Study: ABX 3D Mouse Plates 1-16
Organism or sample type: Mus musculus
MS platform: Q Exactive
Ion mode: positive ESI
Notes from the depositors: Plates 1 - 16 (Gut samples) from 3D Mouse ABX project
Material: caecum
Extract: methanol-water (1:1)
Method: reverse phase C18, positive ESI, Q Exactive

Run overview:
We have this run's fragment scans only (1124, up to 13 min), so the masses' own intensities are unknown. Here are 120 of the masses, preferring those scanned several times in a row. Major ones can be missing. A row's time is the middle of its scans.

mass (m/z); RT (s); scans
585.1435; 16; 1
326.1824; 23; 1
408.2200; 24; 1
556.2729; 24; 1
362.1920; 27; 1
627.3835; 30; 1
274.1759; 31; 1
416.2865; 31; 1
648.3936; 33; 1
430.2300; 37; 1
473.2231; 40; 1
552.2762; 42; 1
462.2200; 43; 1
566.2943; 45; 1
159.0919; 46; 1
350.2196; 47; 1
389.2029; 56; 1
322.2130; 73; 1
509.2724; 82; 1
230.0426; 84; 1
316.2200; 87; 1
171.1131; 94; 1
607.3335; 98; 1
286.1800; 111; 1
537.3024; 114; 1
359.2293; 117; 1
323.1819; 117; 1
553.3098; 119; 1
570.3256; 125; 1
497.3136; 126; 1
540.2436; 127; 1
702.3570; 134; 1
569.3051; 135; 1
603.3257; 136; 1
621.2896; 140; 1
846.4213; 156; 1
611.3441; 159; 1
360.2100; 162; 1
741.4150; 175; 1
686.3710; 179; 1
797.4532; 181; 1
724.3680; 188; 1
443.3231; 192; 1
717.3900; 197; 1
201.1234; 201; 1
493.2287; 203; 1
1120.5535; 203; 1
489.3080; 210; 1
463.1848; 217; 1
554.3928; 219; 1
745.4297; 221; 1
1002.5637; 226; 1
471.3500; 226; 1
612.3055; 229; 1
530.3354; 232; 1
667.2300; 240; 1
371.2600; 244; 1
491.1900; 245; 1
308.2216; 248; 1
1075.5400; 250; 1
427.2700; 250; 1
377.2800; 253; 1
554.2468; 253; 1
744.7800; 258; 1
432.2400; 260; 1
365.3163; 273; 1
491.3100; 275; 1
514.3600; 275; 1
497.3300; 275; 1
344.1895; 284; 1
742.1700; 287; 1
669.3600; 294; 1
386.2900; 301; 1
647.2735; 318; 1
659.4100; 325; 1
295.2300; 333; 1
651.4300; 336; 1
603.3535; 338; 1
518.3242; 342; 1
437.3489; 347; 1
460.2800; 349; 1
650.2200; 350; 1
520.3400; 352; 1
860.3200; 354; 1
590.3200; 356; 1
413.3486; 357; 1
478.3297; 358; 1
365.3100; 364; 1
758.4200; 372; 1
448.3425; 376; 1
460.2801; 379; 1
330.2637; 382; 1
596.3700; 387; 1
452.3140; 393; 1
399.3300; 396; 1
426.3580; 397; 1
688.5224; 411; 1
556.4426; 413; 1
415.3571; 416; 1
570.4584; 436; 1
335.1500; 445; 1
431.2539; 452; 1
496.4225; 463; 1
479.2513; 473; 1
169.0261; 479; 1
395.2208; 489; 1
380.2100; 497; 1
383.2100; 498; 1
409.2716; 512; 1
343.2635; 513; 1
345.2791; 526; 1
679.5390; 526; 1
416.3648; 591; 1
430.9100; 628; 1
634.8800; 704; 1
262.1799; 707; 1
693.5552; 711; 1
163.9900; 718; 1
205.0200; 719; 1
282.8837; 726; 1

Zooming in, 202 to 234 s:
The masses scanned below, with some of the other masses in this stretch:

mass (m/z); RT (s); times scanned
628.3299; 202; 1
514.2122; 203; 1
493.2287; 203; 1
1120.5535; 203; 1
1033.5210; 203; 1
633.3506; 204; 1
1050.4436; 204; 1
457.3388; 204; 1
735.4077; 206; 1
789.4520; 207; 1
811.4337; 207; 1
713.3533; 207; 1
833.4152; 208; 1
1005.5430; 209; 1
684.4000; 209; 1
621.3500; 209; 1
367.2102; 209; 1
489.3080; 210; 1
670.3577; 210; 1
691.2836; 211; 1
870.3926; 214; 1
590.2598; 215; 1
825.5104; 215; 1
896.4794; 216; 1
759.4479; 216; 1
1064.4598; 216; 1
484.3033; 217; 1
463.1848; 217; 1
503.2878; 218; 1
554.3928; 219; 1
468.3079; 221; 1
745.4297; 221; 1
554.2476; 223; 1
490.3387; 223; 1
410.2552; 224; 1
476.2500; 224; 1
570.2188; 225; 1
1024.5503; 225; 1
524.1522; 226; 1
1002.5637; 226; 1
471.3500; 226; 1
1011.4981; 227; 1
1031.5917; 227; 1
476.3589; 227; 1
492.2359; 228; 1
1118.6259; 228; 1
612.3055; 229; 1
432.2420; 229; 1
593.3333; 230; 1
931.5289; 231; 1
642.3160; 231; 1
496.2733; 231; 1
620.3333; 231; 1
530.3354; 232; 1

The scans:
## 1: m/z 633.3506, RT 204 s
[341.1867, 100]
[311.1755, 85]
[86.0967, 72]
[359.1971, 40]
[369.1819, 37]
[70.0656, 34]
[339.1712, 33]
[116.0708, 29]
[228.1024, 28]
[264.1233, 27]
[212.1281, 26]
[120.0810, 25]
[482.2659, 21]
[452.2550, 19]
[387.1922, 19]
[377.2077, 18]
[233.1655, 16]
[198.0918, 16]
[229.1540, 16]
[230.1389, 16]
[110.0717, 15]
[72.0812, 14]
By mass alone: 120.0810 C8H10N+, 116.0708 C5H10NO2+, 110.0717 C5H8N3+, 86.0967 C5H12N+, 72.0812 C4H10N+, 70.0656 C4H8N+. Often a marker: 120.0810 (phenylalanine immonium), 86.0967 (leucine or isoleucine immonium), 70.0656 (proline immonium); isomers are possible.

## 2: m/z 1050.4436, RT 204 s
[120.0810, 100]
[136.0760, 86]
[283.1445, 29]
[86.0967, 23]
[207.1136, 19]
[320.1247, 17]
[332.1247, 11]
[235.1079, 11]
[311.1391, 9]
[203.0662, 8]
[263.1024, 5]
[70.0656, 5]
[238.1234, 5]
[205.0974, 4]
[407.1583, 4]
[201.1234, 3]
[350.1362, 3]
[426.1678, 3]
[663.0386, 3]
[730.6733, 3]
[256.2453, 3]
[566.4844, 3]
Tentative composition C49H64N9O17+. Estimated probability 0.59.
Assigned peaks:
- m/z 311.1391 C18H19N2O3+
- m/z 283.1445 C17H19N2O2+
- m/z 263.1024 C13H15N2O4+
- m/z 238.1234 C16H16NO+
- m/z 235.1079 C12H15N2O3+
- m/z 207.1136 C11H15N2O2+
- m/z 205.0974 C11H13N2O2+
- m/z 203.0662 C7H11N2O5+
- m/z 136.0760 C8H10NO+
- m/z 120.0810 C8H10N+
- m/z 86.0967 C5H12N+
- m/z 70.0656 C4H8N+

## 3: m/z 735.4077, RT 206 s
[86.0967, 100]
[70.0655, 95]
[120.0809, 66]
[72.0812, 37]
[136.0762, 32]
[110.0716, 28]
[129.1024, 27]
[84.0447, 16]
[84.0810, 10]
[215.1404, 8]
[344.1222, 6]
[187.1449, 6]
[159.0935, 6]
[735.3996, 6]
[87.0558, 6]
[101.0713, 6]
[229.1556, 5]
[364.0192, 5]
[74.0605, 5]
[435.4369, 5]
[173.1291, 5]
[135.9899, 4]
By mass alone: 136.0762 C8H10NO+, 120.0809 C8H10N+, 110.0716 C5H8N3+, 101.0713 C4H9N2O+, 87.0558 C3H7N2O+, 86.0967 C5H12N+, 84.0810 C5H10N+, 84.0447 C4H6NO+, 72.0812 C4H10N+, 70.0655 C4H8N+. Often a marker: 136.0762 (tyrosine immonium), 120.0809 (phenylalanine immonium), 110.0716 (histidine immonium); isomers are possible.

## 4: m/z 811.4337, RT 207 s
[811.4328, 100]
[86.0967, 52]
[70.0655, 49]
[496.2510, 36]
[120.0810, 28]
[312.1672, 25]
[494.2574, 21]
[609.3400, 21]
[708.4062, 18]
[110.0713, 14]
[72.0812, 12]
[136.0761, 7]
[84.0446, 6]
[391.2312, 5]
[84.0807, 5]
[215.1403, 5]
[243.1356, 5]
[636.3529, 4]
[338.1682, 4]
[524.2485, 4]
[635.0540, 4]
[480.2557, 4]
Likely formula C38H60N8O10 ([M+Na]+, ion C38H60N8NaO10+). Estimated probability 0.90. Likely class: Polypeptides. Another ion of the same compound would help confirm this.
Assigned peaks:
- m/z 811.4328 C38H60N8NaO10+ precursor
- m/z 312.1672 C13H22N5O4+
- m/z 136.0761 C8H10NO+
- m/z 120.0810 C8H10N+
- m/z 110.0713 C5H8N3+
- m/z 86.0967 C5H12N+
- m/z 84.0807 C5H10N+
- m/z 84.0446 C4H6NO+
- m/z 72.0812 C4H10N+
- m/z 70.0655 C4H8N+

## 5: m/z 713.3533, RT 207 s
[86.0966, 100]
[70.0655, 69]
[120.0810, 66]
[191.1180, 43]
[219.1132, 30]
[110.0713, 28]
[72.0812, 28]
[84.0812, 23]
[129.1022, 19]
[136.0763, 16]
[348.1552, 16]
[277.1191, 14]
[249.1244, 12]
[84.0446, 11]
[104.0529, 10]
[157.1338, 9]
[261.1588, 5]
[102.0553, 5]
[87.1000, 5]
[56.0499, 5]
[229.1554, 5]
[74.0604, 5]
By mass alone: 157.1338 C8H17N2O+, 136.0763 C8H10NO+, 120.0810 C8H10N+, 110.0713 C5H8N3+, 102.0553 C4H8NO2+, 86.0966 C5H12N+, 84.0812 C5H10N+, 84.0446 C4H6NO+, 72.0812 C4H10N+, 70.0655 C4H8N+, 56.0499 C3H6N+. Often a marker: 136.0763 (tyrosine immonium), 120.0810 (phenylalanine immonium), 110.0713 (histidine immonium); isomers are possible.

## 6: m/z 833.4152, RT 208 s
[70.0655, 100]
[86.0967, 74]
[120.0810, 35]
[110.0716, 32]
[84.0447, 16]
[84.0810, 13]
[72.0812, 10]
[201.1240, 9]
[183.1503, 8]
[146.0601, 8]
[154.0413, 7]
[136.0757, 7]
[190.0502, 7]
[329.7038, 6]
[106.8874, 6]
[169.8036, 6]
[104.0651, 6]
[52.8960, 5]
Comes out with scan 4, and the two masses fit one molecule, C38H60N8O10, as [M+Na]+ there and [M+2Na-H]+ here. Without that clue: By mass alone: 136.0757 C8H10NO+, 120.0810 C8H10N+, 110.0716 C5H8N3+, 86.0967 C5H12N+, 84.0810 C5H10N+, 84.0447 C4H6NO+, 72.0812 C4H10N+, 70.0655 C4H8N+. Often a marker: 120.0810 (phenylalanine immonium), 110.0716 (histidine immonium), 86.0967 (leucine or isoleucine immonium); isomers are possible.

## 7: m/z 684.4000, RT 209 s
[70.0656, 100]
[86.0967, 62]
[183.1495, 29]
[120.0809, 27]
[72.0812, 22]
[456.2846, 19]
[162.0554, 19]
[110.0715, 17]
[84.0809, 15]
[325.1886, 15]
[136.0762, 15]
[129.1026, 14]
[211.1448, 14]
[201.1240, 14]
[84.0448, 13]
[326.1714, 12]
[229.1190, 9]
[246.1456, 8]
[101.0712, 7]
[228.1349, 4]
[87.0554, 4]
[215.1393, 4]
By mass alone: 136.0762 C8H10NO+, 120.0809 C8H10N+, 110.0715 C5H8N3+, 101.0712 C4H9N2O+, 86.0967 C5H12N+, 84.0809 C5H10N+, 84.0448 C4H6NO+, 72.0812 C4H10N+, 70.0656 C4H8N+. Often a marker: 120.0809 (phenylalanine immonium), 110.0715 (histidine immonium), 86.0967 (leucine or isoleucine immonium); isomers are possible.

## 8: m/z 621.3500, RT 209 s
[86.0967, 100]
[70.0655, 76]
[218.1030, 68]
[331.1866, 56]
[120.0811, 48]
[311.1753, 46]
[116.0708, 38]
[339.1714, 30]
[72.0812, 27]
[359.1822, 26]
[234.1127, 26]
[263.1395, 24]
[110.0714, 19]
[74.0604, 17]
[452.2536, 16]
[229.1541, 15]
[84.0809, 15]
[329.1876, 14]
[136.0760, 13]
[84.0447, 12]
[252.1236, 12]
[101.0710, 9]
By mass alone: 136.0760 C8H10NO+, 120.0811 C8H10N+, 116.0708 C5H10NO2+, 110.0714 C5H8N3+, 101.0710 C4H9N2O+, 86.0967 C5H12N+, 84.0809 C5H10N+, 84.0447 C4H6NO+, 74.0604 C3H8NO+, 72.0812 C4H10N+, 70.0655 C4H8N+. Often a marker: 120.0811 (phenylalanine immonium), 110.0714 (histidine immonium), 86.0967 (leucine or isoleucine immonium); isomers are possible. Tentative formulas, best first: C31H49N4O9+ 0.12.

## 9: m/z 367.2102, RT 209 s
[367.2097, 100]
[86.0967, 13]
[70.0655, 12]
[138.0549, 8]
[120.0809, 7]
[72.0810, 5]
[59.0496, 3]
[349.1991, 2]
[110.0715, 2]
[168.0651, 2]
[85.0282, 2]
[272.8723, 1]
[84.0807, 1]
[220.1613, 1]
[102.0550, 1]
Neutral losses: H2O to 349.1991. By mass alone: 138.0549 C7H8NO2+, 120.0809 C8H10N+, 110.0715 C5H8N3+, 102.0550 C4H8NO2+, 86.0967 C5H12N+, 85.0282 C4H5O2+, 84.0807 C5H10N+, 72.0810 C4H10N+, 70.0655 C4H8N+, 59.0496 C3H7O+. Often a marker: 120.0809 (phenylalanine immonium), 86.0967 (leucine or isoleucine immonium), 70.0655 (proline immonium); isomers are possible. Tentative formulas, best first: C16H27N6O4+ 0.27.

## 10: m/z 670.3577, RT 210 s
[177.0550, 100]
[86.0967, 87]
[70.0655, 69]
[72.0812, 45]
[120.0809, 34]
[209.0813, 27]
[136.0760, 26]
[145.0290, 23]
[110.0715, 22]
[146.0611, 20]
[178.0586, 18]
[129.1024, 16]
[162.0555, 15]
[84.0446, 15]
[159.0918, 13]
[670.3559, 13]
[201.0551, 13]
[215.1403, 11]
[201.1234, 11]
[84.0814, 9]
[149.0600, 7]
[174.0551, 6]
By mass alone: 159.0918 C10H11N2+, 136.0760 C8H10NO+, 120.0809 C8H10N+, 110.0715 C5H8N3+, 86.0967 C5H12N+, 84.0814 C5H10N+, 84.0446 C4H6NO+, 72.0812 C4H10N+, 70.0655 C4H8N+. Often a marker: 136.0760 (tyrosine immonium), 120.0809 (phenylalanine immonium), 110.0715 (histidine immonium); isomers are possible.

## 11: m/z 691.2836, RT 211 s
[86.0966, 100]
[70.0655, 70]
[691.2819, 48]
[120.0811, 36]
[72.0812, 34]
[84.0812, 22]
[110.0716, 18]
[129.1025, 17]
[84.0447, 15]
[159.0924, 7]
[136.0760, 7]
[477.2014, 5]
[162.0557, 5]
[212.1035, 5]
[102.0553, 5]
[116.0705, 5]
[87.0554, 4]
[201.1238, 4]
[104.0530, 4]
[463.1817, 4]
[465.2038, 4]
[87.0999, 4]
Tentative composition C35H44N2NaO11+. Another ion of the same compound would help confirm this. Estimated probability 0.66.
Assigned peaks:
- m/z 691.2819 C35H44N2NaO11+ precursor
- m/z 201.1238 C9H17N2O3+
- m/z 162.0557 C9H8NO2+
- m/z 159.0924 C10H11N2+
- m/z 136.0760 C8H10NO+
- m/z 120.0811 C8H10N+
- m/z 116.0705 C5H10NO2+
- m/z 102.0553 C4H8NO2+
- m/z 87.0554 C3H7N2O+
- m/z 86.0966 C5H12N+
- m/z 84.0812 C5H10N+
- m/z 84.0447 C4H6NO+
- m/z 72.0812 C4H10N+
- m/z 70.0655 C4H8N+

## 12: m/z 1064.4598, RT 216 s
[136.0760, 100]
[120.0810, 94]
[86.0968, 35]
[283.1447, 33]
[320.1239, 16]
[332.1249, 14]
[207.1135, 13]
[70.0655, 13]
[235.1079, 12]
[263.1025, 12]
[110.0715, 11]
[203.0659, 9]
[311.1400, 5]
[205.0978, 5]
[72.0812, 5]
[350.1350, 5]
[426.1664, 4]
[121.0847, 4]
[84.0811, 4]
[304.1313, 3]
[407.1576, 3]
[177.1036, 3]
By mass alone: 136.0760 C8H10NO+, 120.0810 C8H10N+, 110.0715 C5H8N3+, 86.0968 C5H12N+, 70.0655 C4H8N+. Often a marker: 136.0760 (tyrosine immonium), 120.0810 (phenylalanine immonium), 86.0968 (leucine or isoleucine immonium); isomers are possible.

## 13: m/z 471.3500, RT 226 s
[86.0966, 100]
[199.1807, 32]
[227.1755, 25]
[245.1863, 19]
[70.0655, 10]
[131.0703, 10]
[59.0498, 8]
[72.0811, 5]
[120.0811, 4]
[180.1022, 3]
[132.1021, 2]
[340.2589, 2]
By mass alone: 131.0703 C6H11O3+, 86.0966 C5H12N+, 72.0811 C4H10N+, 70.0655 C4H8N+, 59.0498 C3H7O+. Often a marker: 86.0966 (leucine or isoleucine immonium); isomers are possible.

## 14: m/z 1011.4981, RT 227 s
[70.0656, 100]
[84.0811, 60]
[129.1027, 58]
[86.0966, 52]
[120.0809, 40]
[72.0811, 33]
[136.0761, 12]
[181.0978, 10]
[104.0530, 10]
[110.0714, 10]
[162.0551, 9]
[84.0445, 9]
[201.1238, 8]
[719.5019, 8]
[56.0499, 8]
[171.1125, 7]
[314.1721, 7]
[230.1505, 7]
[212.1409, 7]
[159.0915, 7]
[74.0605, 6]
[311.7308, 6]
By mass alone: 159.0915 C10H11N2+, 136.0761 C8H10NO+, 120.0809 C8H10N+, 110.0714 C5H8N3+, 86.0966 C5H12N+, 84.0811 C5H10N+, 84.0445 C4H6NO+, 74.0605 C3H8NO+, 72.0811 C4H10N+, 70.0656 C4H8N+, 56.0499 C3H6N+. Often a marker: 120.0809 (phenylalanine immonium), 86.0966 (leucine or isoleucine immonium), 84.0811 (lysine or pipecolate immonium); isomers are possible.

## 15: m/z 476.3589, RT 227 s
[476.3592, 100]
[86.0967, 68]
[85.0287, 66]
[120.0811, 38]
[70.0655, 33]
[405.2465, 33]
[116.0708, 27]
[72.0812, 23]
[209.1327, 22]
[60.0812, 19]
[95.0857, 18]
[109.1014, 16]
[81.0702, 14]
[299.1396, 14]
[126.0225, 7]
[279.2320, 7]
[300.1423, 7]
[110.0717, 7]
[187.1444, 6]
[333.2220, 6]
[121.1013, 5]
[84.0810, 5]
A weak lead: CAR 18:0;O3, C25H49NO7, [M+H]+. Estimated probability 0.57.
Assigned peaks:
- m/z 476.3592 C25H50NO7+ precursor
- m/z 209.1327 C16H17+
- m/z 121.1013 C9H13+
- m/z 120.0811 C8H10N+
- m/z 116.0708 C5H10NO2+
- m/z 109.1014 C8H13+
- m/z 95.0857 C7H11+
- m/z 86.0967 C5H12N+
- m/z 85.0287 C4H5O2+
- m/z 84.0810 C5H10N+
- m/z 81.0702 C6H9+
- m/z 72.0812 C4H10N+
- m/z 70.0655 C4H8N+
- m/z 60.0812 C3H10N+

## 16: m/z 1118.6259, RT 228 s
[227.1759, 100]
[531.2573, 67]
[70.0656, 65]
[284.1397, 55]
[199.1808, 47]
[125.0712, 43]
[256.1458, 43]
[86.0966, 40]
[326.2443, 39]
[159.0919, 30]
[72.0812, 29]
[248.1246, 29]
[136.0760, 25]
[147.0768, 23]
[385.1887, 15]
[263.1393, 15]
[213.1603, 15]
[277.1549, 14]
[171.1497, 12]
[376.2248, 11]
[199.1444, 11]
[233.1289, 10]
Likely formula C56H83N11O13 ([M+H]+, ion C56H84N11O13+). Estimated probability 0.74. Likely class: Polypeptides.
Assigned peaks:
- m/z 326.2443 C17H32N3O3+
- m/z 284.1397 C16H18N3O2+
- m/z 277.1549 C15H21N2O3+
- m/z 263.1393 C14H19N2O3+
- m/z 256.1458 C15H18N3O+
- m/z 248.1246 C9H18N3O5+
- m/z 233.1289 C13H17N2O2+
- m/z 227.1759 C12H23N2O2+
- m/z 213.1603 C11H21N2O2+
- m/z 199.1808 C11H23N2O+
- m/z 199.1444 C10H19N2O2+
- m/z 171.1497 C9H19N2O+
- m/z 159.0919 C10H11N2+
- m/z 147.0768 C5H11N2O3+
- m/z 136.0760 C8H10NO+
- m/z 125.0712 C6H9N2O+
- m/z 86.0966 C5H12N+
- m/z 72.0812 C4H10N+
- m/z 70.0656 C4H8N+
Candidates for C56H83N11O13 [M+H]+, with the chance of each:
- CC(C)CC(N)C(=O)NC(CC(C)C)C(=O)NC(C(=O)NC(C(=O)NC(Cc1ccc(O)cc1)C(=O)N1CCCC1C(=O)NC(Cc1c[nH]c2ccccc12)C(=O)NC(C(=O)NC(CCC(N)=O)C(=O)O)C(C)O)C(C)C)C(C)C (in silico), p=16%
- something else, p=84%

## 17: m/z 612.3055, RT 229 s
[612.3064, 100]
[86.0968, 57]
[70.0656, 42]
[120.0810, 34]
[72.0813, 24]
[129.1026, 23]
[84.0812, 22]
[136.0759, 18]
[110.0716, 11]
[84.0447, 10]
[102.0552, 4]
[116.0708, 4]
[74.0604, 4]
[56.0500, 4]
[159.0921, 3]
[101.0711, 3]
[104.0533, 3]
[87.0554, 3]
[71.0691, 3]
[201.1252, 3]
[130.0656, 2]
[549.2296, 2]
By mass alone: 159.0921 C10H11N2+, 136.0759 C8H10NO+, 120.0810 C8H10N+, 116.0708 C5H10NO2+, 110.0716 C5H8N3+, 102.0552 C4H8NO2+, 101.0711 C4H9N2O+, 86.0968 C5H12N+, 84.0812 C5H10N+, 84.0447 C4H6NO+, 74.0604 C3H8NO+, 72.0813 C4H10N+, 70.0656 C4H8N+, 56.0500 C3H6N+. Often a marker: 136.0759 (tyrosine immonium), 120.0810 (phenylalanine immonium), 110.0716 (histidine immonium); isomers are possible.

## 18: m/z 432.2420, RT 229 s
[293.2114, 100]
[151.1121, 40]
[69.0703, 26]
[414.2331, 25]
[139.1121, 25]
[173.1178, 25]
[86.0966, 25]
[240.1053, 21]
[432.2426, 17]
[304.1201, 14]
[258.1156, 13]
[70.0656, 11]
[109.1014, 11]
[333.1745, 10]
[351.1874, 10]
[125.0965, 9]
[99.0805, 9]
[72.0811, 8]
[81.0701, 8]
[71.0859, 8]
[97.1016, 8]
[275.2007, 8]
Tentative composition C21H38NO6S+. Another ion of the same compound would help confirm this. Estimated probability 0.75.
Assigned peaks:
- m/z 432.2426 C21H38NO6S+ precursor
- m/z 414.2331 C21H36NO5S+
- m/z 333.1745 C16H29O5S+
- m/z 293.2114 C18H29O3+
- m/z 275.2007 C18H27O2+
- m/z 258.1156 C12H20NO3S+
- m/z 240.1053 C12H18NO2S+
- m/z 173.1178 C9H17O3+
- m/z 151.1121 C10H15O+
- m/z 139.1121 C9H15O+
- m/z 125.0965 C8H13O+
- m/z 109.1014 C8H13+
- m/z 99.0805 C6H11O+
- m/z 97.1016 C7H13+
- m/z 86.0966 C5H12N+
- m/z 81.0701 C6H9+
- m/z 72.0811 C4H10N+
- m/z 71.0859 C5H11+
- m/z 70.0656 C4H8N+
- m/z 69.0703 C5H9+

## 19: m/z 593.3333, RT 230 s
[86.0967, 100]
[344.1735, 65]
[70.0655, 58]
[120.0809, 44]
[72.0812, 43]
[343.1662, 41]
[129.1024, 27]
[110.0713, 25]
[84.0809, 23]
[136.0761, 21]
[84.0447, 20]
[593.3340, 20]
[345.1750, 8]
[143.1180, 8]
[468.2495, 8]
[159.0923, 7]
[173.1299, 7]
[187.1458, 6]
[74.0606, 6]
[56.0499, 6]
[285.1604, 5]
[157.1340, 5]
Tentative composition C33H45N4O6+. Estimated probability 0.76. Likely class: Tetrapyrroles and derivatives. This scan alone may not settle the call.
Assigned peaks:
- m/z 593.3340 C33H45N4O6+ precursor
- m/z 468.2495 C26H34N3O5+
- m/z 344.1735 C19H24N2O4+•
- m/z 343.1662 C19H23N2O4+
- m/z 285.1604 C17H21N2O2+
- m/z 159.0923 C10H11N2+
- m/z 157.1340 C8H17N2O+
- m/z 143.1180 C7H15N2O+
- m/z 136.0761 C8H10NO+
- m/z 120.0809 C8H10N+
- m/z 110.0713 C5H8N3+
- m/z 86.0967 C5H12N+
- m/z 84.0809 C5H10N+
- m/z 84.0447 C4H6NO+
- m/z 74.0606 C3H8NO+
- m/z 72.0812 C4H10N+
- m/z 70.0655 C4H8N+
- m/z 56.0499 C3H6N+
Candidates for C33H44N4O6 [M+H]+, with the chance of each:
- CCC1=C(C)C(Cc2[nH]c(C=C3N=C(CC4NC(=O)C(C)C4CC)C(C)=C3CCC(=O)O)c(CCC(=O)O)c2C)NC1=O (in silico), p=11%
- something else, p=89%

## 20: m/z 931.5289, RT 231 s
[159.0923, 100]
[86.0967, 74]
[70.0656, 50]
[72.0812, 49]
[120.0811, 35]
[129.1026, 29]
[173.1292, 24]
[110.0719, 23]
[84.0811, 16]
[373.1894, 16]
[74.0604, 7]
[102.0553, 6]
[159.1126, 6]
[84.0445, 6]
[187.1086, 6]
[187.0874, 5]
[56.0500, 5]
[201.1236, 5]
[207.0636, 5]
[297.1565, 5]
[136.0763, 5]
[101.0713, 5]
Likely formula C44H70N10O12 ([M+H]+, ion C44H71N10O12+). This scan alone may not settle the call. Estimated probability 0.71.
Assigned peaks:
- m/z 207.0636 C7H7N6O2+
- m/z 201.1236 C9H17N2O3+
- m/z 187.1086 C8H15N2O3+
- m/z 187.0874 C11H11N2O+
- m/z 173.1292 C8H17N2O2+
- m/z 159.1126 C7H15N2O2+
- m/z 159.0923 C10H11N2+
- m/z 136.0763 C8H10NO+
- m/z 120.0811 C8H10N+
- m/z 110.0719 C5H8N3+
- m/z 102.0553 C4H8NO2+
- m/z 101.0713 C4H9N2O+
- m/z 86.0967 C5H12N+
- m/z 84.0811 C5H10N+
- m/z 84.0445 C4H6NO+
- m/z 74.0604 C3H8NO+
- m/z 72.0812 C4H10N+
- m/z 70.0656 C4H8N+
- m/z 56.0500 C3H6N+
Candidates for C44H70N10O12 [M+H]+, with the chance of each:
- CC(C)CC(NC(=O)C(CC(C)C)NC(=O)C(CO)NC(=O)CNC(=O)CNC(=O)C(CC(C)C)NC(=O)C(Cc1c[nH]c2ccccc12)NC(=O)C(NC(=O)C(N)CO)C(C)C)C(=O)O, p=14%
- something else, p=86%

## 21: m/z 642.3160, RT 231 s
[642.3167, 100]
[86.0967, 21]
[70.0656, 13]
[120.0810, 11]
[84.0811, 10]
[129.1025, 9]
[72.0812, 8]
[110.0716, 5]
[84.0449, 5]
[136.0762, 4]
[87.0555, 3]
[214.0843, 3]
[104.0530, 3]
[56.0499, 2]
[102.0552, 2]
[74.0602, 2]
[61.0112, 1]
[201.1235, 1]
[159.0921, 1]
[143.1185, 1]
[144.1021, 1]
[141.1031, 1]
By mass alone: 136.0762 C8H10NO+, 120.0810 C8H10N+, 110.0716 C5H8N3+, 102.0552 C4H8NO2+, 87.0555 C3H7N2O+, 86.0967 C5H12N+, 84.0811 C5H10N+, 84.0449 C4H6NO+, 74.0602 C3H8NO+, 72.0812 C4H10N+, 70.0656 C4H8N+, 56.0499 C3H6N+. Often a marker: 136.0762 (tyrosine immonium), 120.0810 (phenylalanine immonium), 110.0716 (histidine immonium); isomers are possible.

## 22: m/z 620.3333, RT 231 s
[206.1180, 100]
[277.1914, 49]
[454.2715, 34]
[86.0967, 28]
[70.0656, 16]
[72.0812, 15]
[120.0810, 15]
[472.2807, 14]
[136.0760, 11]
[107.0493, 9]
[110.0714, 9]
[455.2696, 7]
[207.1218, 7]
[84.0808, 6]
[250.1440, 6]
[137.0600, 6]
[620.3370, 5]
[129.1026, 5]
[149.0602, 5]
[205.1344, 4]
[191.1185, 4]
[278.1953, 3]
Tentative composition C35H46N3O7+. This scan alone may not settle the call. Estimated probability 0.71.
Assigned peaks:
- m/z 620.3370 C35H46N3O7+ precursor
- m/z 472.2807 C26H38N3O5+
- m/z 455.2696 C30H35N2O2+
- m/z 454.2715 C26H36N3O4+
- m/z 277.1914 C16H25N2O2+
- m/z 250.1440 C14H20NO3+
- m/z 206.1180 C12H16NO2+
- m/z 205.1344 C12H17N2O+
- m/z 149.0602 C9H9O2+
- m/z 137.0600 C8H9O2+
- m/z 136.0760 C8H10NO+
- m/z 120.0810 C8H10N+
- m/z 110.0714 C5H8N3+
- m/z 107.0493 C7H7O+
- m/z 86.0967 C5H12N+
- m/z 84.0808 C5H10N+
- m/z 72.0812 C4H10N+
- m/z 70.0656 C4H8N+

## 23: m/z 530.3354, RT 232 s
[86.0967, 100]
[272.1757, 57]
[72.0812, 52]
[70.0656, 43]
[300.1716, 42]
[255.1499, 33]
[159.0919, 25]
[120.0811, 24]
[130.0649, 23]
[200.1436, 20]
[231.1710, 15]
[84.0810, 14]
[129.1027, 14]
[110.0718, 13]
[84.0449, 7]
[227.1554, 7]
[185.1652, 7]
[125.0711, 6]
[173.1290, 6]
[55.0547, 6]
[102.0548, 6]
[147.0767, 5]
By mass alone: 173.1290 C8H17N2O2+, 159.0919 C10H11N2+, 147.0767 C5H11N2O3+, 130.0649 C9H8N+, 125.0711 C6H9N2O+, 120.0811 C8H10N+, 102.0548 C4H8NO2+, 86.0967 C5H12N+, 84.0810 C5H10N+, 84.0449 C4H6NO+, 72.0812 C4H10N+, 70.0656 C4H8N+, 55.0547 C4H7+. Often a marker: 159.0919 (tryptophan immonium), 130.0649 (indole methylene), 120.0811 (phenylalanine immonium); isomers are possible.

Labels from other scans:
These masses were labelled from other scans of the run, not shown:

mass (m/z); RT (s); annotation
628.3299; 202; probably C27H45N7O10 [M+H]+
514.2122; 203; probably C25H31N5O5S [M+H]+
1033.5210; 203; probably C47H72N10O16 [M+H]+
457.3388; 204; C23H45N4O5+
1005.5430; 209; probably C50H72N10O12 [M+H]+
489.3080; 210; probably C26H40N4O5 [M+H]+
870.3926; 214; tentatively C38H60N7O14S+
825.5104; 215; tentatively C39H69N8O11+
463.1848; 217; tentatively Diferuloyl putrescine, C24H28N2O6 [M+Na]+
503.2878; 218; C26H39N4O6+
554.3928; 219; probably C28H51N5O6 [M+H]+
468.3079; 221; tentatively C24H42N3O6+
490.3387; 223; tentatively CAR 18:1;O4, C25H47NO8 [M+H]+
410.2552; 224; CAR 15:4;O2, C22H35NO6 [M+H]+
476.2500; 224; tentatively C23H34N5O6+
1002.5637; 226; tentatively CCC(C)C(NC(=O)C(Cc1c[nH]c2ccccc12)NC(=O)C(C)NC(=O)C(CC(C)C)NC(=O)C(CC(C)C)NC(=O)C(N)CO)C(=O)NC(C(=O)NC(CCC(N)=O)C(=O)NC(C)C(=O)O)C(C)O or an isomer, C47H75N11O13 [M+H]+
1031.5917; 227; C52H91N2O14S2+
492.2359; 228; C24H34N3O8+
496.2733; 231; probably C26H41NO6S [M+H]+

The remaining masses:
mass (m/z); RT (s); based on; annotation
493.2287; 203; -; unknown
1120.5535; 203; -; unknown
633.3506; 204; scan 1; unknown
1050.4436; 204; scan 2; tentatively C49H64N9O17+
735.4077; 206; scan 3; unknown
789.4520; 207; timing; probably [M+H]+ of the molecule that gives 811.4337 (C38H60N8O10)
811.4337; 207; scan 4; probably C38H60N8O10 [M+Na]+
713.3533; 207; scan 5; unknown
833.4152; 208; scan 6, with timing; probably [M+2Na-H]+ of the molecule that gives 811.4337 (C38H60N8O10)
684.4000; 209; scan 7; unknown
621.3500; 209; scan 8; unknown
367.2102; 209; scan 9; unknown
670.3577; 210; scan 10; unknown
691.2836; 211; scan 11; tentatively C35H44N2NaO11+
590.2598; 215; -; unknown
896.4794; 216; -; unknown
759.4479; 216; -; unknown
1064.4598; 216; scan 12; unknown
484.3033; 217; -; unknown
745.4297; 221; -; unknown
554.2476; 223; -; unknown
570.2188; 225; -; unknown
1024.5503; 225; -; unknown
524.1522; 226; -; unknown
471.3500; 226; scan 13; unknown
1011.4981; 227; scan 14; unknown
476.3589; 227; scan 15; tentatively CAR 18:0;O3, C25H49NO7 [M+H]+
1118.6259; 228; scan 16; probably C56H83N11O13 [M+H]+
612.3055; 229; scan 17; unknown
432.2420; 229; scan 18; tentatively C21H38NO6S+
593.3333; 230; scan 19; tentatively C33H45N4O6+
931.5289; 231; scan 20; probably C44H70N10O12 [M+H]+
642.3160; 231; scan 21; unknown
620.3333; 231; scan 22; tentatively C35H46N3O7+
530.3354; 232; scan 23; unknown

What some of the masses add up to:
- At 207 s, 3 masses probably come from one molecule, C38H60N8O10: 811.4337 [M+Na]+, 789.4520 [M+H]+ and 833.4152 [M+2Na-H]+.